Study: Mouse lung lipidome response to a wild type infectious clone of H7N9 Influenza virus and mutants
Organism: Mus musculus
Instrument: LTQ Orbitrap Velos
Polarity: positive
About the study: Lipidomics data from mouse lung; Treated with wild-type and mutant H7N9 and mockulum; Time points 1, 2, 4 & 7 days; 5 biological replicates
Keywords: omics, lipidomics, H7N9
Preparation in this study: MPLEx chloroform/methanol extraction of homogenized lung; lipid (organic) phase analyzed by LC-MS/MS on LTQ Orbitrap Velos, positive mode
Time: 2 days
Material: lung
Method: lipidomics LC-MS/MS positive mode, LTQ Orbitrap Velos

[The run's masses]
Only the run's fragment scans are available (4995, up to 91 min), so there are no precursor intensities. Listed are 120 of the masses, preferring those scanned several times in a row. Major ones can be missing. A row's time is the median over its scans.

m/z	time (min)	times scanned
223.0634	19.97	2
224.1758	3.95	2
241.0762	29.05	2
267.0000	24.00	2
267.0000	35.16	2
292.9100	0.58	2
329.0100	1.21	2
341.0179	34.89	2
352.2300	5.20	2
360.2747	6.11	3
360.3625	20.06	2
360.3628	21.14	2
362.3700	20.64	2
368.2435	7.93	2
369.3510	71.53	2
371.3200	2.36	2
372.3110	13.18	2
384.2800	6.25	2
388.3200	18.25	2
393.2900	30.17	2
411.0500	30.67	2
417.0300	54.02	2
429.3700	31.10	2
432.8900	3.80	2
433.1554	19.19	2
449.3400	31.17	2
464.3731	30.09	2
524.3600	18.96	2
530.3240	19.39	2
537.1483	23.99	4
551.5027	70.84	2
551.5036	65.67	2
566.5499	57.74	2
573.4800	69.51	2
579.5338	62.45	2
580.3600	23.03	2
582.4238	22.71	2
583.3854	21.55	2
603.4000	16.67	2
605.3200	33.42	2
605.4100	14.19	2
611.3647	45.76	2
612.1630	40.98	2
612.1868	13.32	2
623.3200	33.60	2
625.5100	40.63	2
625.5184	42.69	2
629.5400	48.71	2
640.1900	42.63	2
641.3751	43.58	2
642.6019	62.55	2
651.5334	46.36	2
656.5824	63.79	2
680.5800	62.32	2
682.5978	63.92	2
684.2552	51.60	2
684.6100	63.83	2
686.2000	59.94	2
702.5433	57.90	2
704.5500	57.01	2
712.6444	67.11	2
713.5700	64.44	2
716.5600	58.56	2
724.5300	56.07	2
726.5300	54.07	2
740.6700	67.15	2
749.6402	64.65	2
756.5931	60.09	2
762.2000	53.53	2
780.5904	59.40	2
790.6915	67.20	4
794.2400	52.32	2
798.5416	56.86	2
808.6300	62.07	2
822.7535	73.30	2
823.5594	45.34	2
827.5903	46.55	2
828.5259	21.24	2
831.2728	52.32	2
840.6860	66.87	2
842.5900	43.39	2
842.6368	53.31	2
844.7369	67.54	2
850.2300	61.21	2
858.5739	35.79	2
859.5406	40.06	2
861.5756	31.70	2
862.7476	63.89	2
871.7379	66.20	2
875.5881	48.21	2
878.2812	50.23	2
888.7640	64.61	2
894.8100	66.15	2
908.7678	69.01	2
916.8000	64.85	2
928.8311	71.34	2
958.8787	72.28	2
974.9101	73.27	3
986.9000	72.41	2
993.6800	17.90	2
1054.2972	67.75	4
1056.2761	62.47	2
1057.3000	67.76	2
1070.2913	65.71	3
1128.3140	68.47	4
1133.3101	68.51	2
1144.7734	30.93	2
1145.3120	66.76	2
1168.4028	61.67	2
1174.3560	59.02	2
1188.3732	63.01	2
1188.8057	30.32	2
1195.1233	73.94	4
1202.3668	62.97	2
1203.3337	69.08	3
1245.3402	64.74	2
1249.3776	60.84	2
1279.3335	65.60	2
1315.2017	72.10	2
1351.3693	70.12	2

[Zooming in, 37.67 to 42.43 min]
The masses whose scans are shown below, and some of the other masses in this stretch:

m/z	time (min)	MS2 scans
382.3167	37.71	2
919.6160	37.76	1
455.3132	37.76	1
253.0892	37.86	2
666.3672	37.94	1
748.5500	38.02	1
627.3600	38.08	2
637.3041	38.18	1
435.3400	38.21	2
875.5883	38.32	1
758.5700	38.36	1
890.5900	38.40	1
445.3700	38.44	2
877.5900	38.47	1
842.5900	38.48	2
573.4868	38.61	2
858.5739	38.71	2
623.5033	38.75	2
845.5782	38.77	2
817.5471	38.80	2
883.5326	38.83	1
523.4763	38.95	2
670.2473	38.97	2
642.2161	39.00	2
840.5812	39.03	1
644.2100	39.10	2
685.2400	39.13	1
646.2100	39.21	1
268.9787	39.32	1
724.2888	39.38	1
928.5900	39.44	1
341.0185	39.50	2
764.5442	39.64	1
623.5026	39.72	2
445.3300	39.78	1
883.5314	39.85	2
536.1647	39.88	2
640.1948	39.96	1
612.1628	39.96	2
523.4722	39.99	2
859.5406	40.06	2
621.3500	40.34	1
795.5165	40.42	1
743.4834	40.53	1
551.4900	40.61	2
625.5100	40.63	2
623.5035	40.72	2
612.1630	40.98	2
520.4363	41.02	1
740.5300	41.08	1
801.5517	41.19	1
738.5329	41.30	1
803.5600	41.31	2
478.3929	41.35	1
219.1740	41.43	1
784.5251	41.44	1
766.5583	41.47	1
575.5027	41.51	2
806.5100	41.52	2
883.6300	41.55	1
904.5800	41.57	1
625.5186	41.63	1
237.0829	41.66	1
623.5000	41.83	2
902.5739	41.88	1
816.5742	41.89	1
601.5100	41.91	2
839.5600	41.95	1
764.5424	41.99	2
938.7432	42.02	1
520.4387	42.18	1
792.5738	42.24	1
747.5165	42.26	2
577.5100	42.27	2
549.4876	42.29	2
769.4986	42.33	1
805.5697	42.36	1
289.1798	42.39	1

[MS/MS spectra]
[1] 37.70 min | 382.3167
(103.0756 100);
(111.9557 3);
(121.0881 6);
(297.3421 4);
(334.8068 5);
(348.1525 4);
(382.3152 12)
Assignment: By mass alone: 103.0756 C5H11O2+.

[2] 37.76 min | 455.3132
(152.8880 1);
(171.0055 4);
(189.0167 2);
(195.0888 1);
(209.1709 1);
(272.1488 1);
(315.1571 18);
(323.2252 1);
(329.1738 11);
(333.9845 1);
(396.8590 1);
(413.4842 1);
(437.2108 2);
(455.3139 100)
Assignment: Likely formula C27H44O4 ([M+Na]+, ion C27H44NaO4+). Likely class: Benzene and substituted derivatives. A better scan would help confirm this.
Structure candidates for C27H44O4 [M+Na]+, most likely first: 2-O-decyl 1-O-nonyl benzene-1,2-dicarboxylate, CCCCCCCCCCOC(=O)c1ccccc1C(=O)OCCCCCCCCC, p=0.33; CC(C)CCCCCCCOC(=O)c1ccccc1C(=O)OCCCCCCC(C)C, p=0.06; 2-O-(8-methylnonyl) 1-O-nonyl benzene-1,2-dicarboxylate, CCCCCCCCCOC(=O)c1ccccc1C(=O)OCCCCCCCC(C)C, p=0.04; not listed, p=0.57
Peak formulas, by exact mass: m/z 189.0167 C8H6NaO4+; m/z 315.1571 C17H24NaO4+; m/z 329.1738 C18H26NaO4+; m/z 455.3139 C27H44NaO4+ precursor

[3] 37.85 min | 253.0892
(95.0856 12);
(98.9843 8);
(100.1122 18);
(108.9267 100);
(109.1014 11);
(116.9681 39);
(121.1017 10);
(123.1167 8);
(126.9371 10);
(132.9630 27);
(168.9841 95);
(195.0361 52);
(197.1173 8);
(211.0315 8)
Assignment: By mass alone: 123.1167 C9H15+, 121.1017 C9H13+, 109.1014 C8H13+, 95.0856 C7H11+.

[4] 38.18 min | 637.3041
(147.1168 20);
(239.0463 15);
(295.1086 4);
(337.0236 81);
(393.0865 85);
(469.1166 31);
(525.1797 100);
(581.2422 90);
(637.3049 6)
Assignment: Tentatively CC(C)(C)c1ccc(OP2(=O)OCC3(CO2)COP(=O)(Oc2ccc(C(C)(C)C)cc2C(C)(C)C)OC3)c(C(C)(C)C)c1 or a related isomer (C33H50O8P2, [M+H]+).
Structure candidates for C33H50O8P2 [M+H]+, most likely first: CC(C)(C)c1ccc(OP2(=O)OCC3(CO2)COP(=O)(Oc2ccc(C(C)(C)C)cc2C(C)(C)C)OC3)c(C(C)(C)C)c1, p=0.38; not listed, p=0.62
Peak formulas, by exact mass: m/z 147.1168 C11H15+; m/z 239.0463 C11H12O4P+; m/z 337.0236 C11H15O8P2+; m/z 393.0865 C15H23O8P2+; m/z 469.1166 C21H27O8P2+; m/z 525.1797 C25H35O8P2+; m/z 581.2422 C29H43O8P2+ (loss of C4H8); m/z 637.3049 C33H51O8P2+ precursor

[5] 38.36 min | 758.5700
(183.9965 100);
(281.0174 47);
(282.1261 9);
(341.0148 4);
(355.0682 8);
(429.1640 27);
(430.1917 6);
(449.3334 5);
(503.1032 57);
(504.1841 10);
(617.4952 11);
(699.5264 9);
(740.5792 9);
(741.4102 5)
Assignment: Best ion formula, uncertain: C42H81NO8P+.

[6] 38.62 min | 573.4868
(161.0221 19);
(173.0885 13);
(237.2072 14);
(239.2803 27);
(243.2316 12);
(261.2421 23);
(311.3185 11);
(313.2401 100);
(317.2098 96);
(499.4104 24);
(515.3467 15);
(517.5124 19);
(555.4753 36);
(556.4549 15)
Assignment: Best ion formula, uncertain: C37H65O4+.

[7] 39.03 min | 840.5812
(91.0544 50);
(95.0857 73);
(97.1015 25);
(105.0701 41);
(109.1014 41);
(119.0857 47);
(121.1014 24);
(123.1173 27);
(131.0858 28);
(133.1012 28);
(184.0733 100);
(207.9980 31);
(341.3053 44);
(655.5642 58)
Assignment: By mass alone: 133.1012 C10H13+, 131.0858 C10H11+, 123.1173 C9H15+, 121.1014 C9H13+, 119.0857 C9H11+, 109.1014 C8H13+, 105.0701 C8H9+, 97.1015 C7H13+, 95.0857 C7H11+, 91.0544 C7H7+.

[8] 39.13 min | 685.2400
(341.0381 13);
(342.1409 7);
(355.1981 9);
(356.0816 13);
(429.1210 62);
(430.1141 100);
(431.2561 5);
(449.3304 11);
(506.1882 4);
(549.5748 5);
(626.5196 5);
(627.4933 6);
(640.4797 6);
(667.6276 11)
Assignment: Candidate ion formulas, none certain: C25H41N4O18+ 0.11.

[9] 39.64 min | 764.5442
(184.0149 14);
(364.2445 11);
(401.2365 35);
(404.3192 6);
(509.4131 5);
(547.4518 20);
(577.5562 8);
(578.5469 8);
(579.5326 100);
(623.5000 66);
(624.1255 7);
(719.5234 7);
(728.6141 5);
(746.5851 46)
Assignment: Lipid: PS 34:0 (C40H78NO10P, [M+H]+).
Peak formulas, by exact mass: m/z 509.4131 C31H58O3P+; m/z 547.4518 C31H64O5P+; m/z 577.5562 C38H73O3+; m/z 623.5000 C34H72O7P+; m/z 719.5234 C39H76O9P+ (loss of CH3NO)

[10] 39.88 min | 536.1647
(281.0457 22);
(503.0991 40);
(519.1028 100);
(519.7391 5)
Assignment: Reads as siloxane background ion. A better scan would help confirm this.

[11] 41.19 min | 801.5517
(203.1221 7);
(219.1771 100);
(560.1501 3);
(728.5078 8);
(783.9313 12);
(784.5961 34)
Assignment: Best ion formula, uncertain: C48H73N4O6+. This ion alone may not settle the call. Some main peaks are unassigned, so the spectrum may be mixed.

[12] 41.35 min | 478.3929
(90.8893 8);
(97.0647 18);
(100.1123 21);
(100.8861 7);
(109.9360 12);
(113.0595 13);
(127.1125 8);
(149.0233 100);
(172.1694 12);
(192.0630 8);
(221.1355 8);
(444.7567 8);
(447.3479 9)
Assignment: Candidate ion formulas, none certain: C26H56NO4S+ 0.09. By mass alone: 127.1125 C8H15O+, 100.1123 C6H14N+.

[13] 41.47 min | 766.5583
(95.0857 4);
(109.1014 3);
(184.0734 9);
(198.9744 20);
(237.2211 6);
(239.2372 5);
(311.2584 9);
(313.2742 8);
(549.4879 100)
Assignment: Best ion formula, uncertain: C40H81NO10P+.
Peak formulas, by exact mass: m/z 184.0734 C5H15NO4P+; m/z 237.2211 C16H29O+; m/z 239.2372 C16H31O+; m/z 311.2584 C19H35O3+; m/z 313.2742 C19H37O3+; m/z 549.4879 C35H65O4+

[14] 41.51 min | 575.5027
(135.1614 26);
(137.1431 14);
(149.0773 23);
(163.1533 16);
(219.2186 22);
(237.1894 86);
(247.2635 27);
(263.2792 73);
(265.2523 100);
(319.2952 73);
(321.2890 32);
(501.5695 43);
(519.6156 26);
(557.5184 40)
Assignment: Best ion formula, uncertain: C37H67O4+.

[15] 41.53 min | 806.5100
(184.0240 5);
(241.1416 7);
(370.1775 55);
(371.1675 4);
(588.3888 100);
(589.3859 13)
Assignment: Likely formula C48H69N3O6 ([M+Na]+, ion C48H69N3NaO6+). Likely class: Benzene and substituted derivatives. A better scan would help confirm this.
Peak formulas, by exact mass: m/z 184.0240 C7H6NO5+; m/z 241.1416 C11H22NaO4+; m/z 588.3888 C35H53N2NaO4+•

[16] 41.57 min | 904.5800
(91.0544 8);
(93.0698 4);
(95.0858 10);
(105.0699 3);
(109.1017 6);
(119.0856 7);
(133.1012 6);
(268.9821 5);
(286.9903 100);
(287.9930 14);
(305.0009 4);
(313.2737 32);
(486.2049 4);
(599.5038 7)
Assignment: By mass alone: 133.1012 C10H13+, 119.0856 C9H11+, 109.1017 C8H13+, 95.0858 C7H11+, 91.0544 C7H7+.

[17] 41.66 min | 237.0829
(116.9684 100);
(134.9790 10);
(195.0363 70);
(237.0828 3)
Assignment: Reads as inorganic or metal-containing ion.

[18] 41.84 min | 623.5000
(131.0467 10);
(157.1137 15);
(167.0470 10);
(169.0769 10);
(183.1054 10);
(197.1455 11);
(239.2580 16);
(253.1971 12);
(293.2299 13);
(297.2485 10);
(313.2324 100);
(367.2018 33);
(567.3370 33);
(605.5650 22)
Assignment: Composition C41H67O4+; not identified further. A better scan would help confirm this. Some main peaks are unassigned, so the spectrum may be mixed.

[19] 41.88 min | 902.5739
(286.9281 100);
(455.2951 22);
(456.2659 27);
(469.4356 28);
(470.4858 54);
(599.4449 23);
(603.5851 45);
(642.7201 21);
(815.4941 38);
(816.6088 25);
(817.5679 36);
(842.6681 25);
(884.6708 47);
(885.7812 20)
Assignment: Best ion formula, uncertain: C47H85NO13P+.

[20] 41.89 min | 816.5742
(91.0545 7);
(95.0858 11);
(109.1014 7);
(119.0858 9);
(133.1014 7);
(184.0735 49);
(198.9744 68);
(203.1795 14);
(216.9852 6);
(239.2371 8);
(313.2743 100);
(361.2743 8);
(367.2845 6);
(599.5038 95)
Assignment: By mass alone: 133.1014 C10H13+, 119.0858 C9H11+, 109.1014 C8H13+, 95.0858 C7H11+, 91.0545 C7H7+.

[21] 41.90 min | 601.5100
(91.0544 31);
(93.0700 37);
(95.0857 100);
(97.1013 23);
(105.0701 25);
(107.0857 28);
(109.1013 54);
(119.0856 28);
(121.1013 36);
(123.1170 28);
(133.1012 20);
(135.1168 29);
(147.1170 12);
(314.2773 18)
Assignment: By mass alone: 147.1170 C11H15+, 135.1168 C10H15+, 133.1012 C10H13+, 123.1170 C9H15+, 121.1013 C9H13+, 119.0856 C9H11+, 109.1013 C8H13+, 107.0857 C8H11+, 105.0701 C8H9+, 97.1013 C7H13+, 95.0857 C7H11+, 93.0700 C7H9+, 91.0544 C7H7+.

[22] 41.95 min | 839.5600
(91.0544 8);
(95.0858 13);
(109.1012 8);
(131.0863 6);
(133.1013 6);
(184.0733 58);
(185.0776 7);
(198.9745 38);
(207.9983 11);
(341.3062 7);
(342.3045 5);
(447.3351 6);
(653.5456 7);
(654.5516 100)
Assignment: By mass alone: 133.1013 C10H13+, 131.0863 C10H11+, 109.1012 C8H13+, 95.0858 C7H11+, 91.0544 C7H7+.

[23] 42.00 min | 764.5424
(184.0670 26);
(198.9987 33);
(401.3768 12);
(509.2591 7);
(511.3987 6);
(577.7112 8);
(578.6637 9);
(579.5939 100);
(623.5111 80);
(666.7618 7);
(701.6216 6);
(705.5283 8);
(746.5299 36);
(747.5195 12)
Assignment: Best ion formula, uncertain: C40H79NO10P+.

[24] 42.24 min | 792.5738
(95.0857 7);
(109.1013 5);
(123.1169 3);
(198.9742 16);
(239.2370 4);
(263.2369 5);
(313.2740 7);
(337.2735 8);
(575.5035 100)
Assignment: Best ion formula, uncertain: C42H83NO10P+.
Peak formulas, by exact mass: m/z 95.0857 C7H11+; m/z 109.1013 C8H13+; m/z 263.2369 C18H31O+; m/z 313.2740 C19H37O3+; m/z 337.2735 C21H37O3+; m/z 575.5035 C37H67O4+

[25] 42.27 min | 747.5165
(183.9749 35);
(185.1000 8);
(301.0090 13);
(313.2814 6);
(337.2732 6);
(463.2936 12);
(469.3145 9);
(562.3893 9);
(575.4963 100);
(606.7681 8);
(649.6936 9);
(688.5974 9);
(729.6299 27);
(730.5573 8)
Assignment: Likely formula C40H75O10P ([M+H]+, ion C40H76O10P+).
Peak formulas, by exact mass: m/z 337.2732 C21H37O3+; m/z 469.3145 C26H45O7+

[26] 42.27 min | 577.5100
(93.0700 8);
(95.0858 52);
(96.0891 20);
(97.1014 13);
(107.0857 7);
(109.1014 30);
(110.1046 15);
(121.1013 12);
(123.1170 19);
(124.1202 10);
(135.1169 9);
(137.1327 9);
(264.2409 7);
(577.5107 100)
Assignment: By mass alone: 137.1327 C10H17+, 135.1169 C10H15+, 123.1170 C9H15+, 121.1013 C9H13+, 109.1014 C8H13+, 107.0857 C8H11+, 97.1014 C7H13+, 95.0858 C7H11+, 93.0700 C7H9+.

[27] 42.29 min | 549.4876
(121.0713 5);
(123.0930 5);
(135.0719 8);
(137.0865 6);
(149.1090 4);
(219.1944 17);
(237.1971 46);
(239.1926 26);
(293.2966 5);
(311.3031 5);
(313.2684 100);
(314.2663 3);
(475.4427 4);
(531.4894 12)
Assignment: Composition C35H65O4+; not identified further. A better scan would help confirm this. Some main peaks are unassigned, so the spectrum may be mixed.

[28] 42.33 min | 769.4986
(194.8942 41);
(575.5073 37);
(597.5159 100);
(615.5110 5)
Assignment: Appears at about the same time as scan 25, and together they fit one molecule, C40H75O10P, as [M+H]+ there and [M+Na]+ here. That would make the ion C40H75NaO10P+.

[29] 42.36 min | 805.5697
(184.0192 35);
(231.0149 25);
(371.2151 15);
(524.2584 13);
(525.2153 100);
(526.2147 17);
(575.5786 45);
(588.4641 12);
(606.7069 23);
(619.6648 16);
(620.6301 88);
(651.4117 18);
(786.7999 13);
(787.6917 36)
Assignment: Best ion formula, uncertain: C42H82N2O10P+.

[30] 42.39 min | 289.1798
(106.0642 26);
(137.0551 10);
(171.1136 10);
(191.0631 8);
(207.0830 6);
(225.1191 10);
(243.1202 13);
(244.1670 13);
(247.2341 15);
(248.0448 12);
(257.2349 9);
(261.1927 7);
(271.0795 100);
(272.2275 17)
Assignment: Best ion formula, uncertain: C18H25O3+. This spectrum alone may not be enough to confirm it. Some main peaks are unassigned, so the spectrum may be mixed.

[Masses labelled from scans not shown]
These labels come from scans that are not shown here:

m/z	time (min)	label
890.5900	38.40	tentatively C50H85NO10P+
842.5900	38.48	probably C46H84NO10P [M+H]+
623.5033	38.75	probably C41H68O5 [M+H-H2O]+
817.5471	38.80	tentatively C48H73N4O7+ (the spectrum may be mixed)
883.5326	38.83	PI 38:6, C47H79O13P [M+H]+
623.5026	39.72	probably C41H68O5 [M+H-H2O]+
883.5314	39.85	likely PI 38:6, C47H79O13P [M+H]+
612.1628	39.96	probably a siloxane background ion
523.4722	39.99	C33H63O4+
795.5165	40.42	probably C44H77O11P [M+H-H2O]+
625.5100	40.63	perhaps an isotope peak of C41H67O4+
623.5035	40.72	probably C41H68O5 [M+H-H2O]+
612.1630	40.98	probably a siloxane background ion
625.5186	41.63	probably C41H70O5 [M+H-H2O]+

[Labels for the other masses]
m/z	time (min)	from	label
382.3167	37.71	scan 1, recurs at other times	no label (perhaps background, or a peak's tail)
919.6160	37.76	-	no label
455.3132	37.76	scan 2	probably C27H44O4 [M+Na]+
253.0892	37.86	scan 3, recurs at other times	no label (perhaps background, or a peak's tail)
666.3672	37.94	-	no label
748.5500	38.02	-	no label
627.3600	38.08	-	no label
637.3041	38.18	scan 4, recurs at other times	tentatively CC(C)(C)c1ccc(OP2(=O)OCC3(CO2)COP(=O)(Oc2ccc(C(C)(C)C)cc2C(C)(C)C)OC3)c(C(C)(C)C)c1 or an isomer, C33H50O8P2 [M+H]+, usually a lab contaminant (perhaps background, or a peak's tail)
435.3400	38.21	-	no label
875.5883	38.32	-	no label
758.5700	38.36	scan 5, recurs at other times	tentatively C42H81NO8P+ (perhaps background, or a peak's tail)
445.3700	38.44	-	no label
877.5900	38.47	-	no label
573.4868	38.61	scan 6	tentatively C37H65O4+
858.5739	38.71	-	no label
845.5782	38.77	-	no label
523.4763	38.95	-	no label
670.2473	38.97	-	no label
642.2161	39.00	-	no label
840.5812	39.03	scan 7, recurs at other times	no label (perhaps background, or a peak's tail)
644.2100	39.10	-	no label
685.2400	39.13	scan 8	no label
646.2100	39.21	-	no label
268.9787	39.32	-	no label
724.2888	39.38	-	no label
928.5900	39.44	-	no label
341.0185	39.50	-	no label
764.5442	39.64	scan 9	PS 34:0, C40H78NO10P [M+H]+
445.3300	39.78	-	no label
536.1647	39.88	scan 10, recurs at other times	probably a siloxane background ion (perhaps background, or a peak's tail)
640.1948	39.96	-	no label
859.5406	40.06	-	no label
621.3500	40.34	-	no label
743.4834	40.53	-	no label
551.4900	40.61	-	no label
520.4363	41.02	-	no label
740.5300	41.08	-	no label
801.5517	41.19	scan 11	tentatively C48H73N4O6+ (the spectrum may be mixed)
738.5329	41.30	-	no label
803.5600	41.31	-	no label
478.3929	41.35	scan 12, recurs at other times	no label (perhaps background, or a peak's tail)
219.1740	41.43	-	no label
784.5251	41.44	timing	probably [M+H]+ of the molecule that gives 806.5100 (C48H69N3O6)
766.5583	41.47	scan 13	tentatively C40H81NO10P+
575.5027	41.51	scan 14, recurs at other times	tentatively C37H67O4+ (perhaps background, or a peak's tail)
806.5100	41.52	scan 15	probably C48H69N3O6 [M+Na]+
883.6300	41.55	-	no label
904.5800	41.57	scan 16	no label
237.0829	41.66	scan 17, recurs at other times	probably an inorganic or metal-containing ion (perhaps background, or a peak's tail)
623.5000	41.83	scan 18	probably C41H67O4+ (the spectrum may be mixed)
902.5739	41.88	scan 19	tentatively C47H85NO13P+
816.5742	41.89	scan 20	no label
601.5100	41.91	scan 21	no label
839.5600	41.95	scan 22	no label
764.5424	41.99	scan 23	tentatively C40H79NO10P+
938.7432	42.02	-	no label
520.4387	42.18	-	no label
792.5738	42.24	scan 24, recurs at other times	tentatively C42H83NO10P+ (perhaps background, or a peak's tail)
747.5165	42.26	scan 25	probably C40H75O10P [M+H]+
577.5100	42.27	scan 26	no label
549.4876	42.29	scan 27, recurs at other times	probably C35H65O4+ (the spectrum may be mixed) (perhaps background, or a peak's tail)
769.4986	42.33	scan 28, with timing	probably [M+Na]+ of the molecule that gives 747.5165 (C40H75O10P)
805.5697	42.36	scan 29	tentatively C42H82N2O10P+
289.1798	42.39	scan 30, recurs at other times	tentatively C18H25O3+ (the spectrum may be mixed) (perhaps background, or a peak's tail)

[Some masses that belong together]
- At 41.52 min, 2 masses probably come from one molecule, C48H69N3O6: 806.5100 [M+Na]+ and 784.5251 [M+H]+.
- At 42.26 min, 2 masses probably come from one molecule, C40H75O10P: 747.5165 [M+H]+ and 769.4986 [M+Na]+.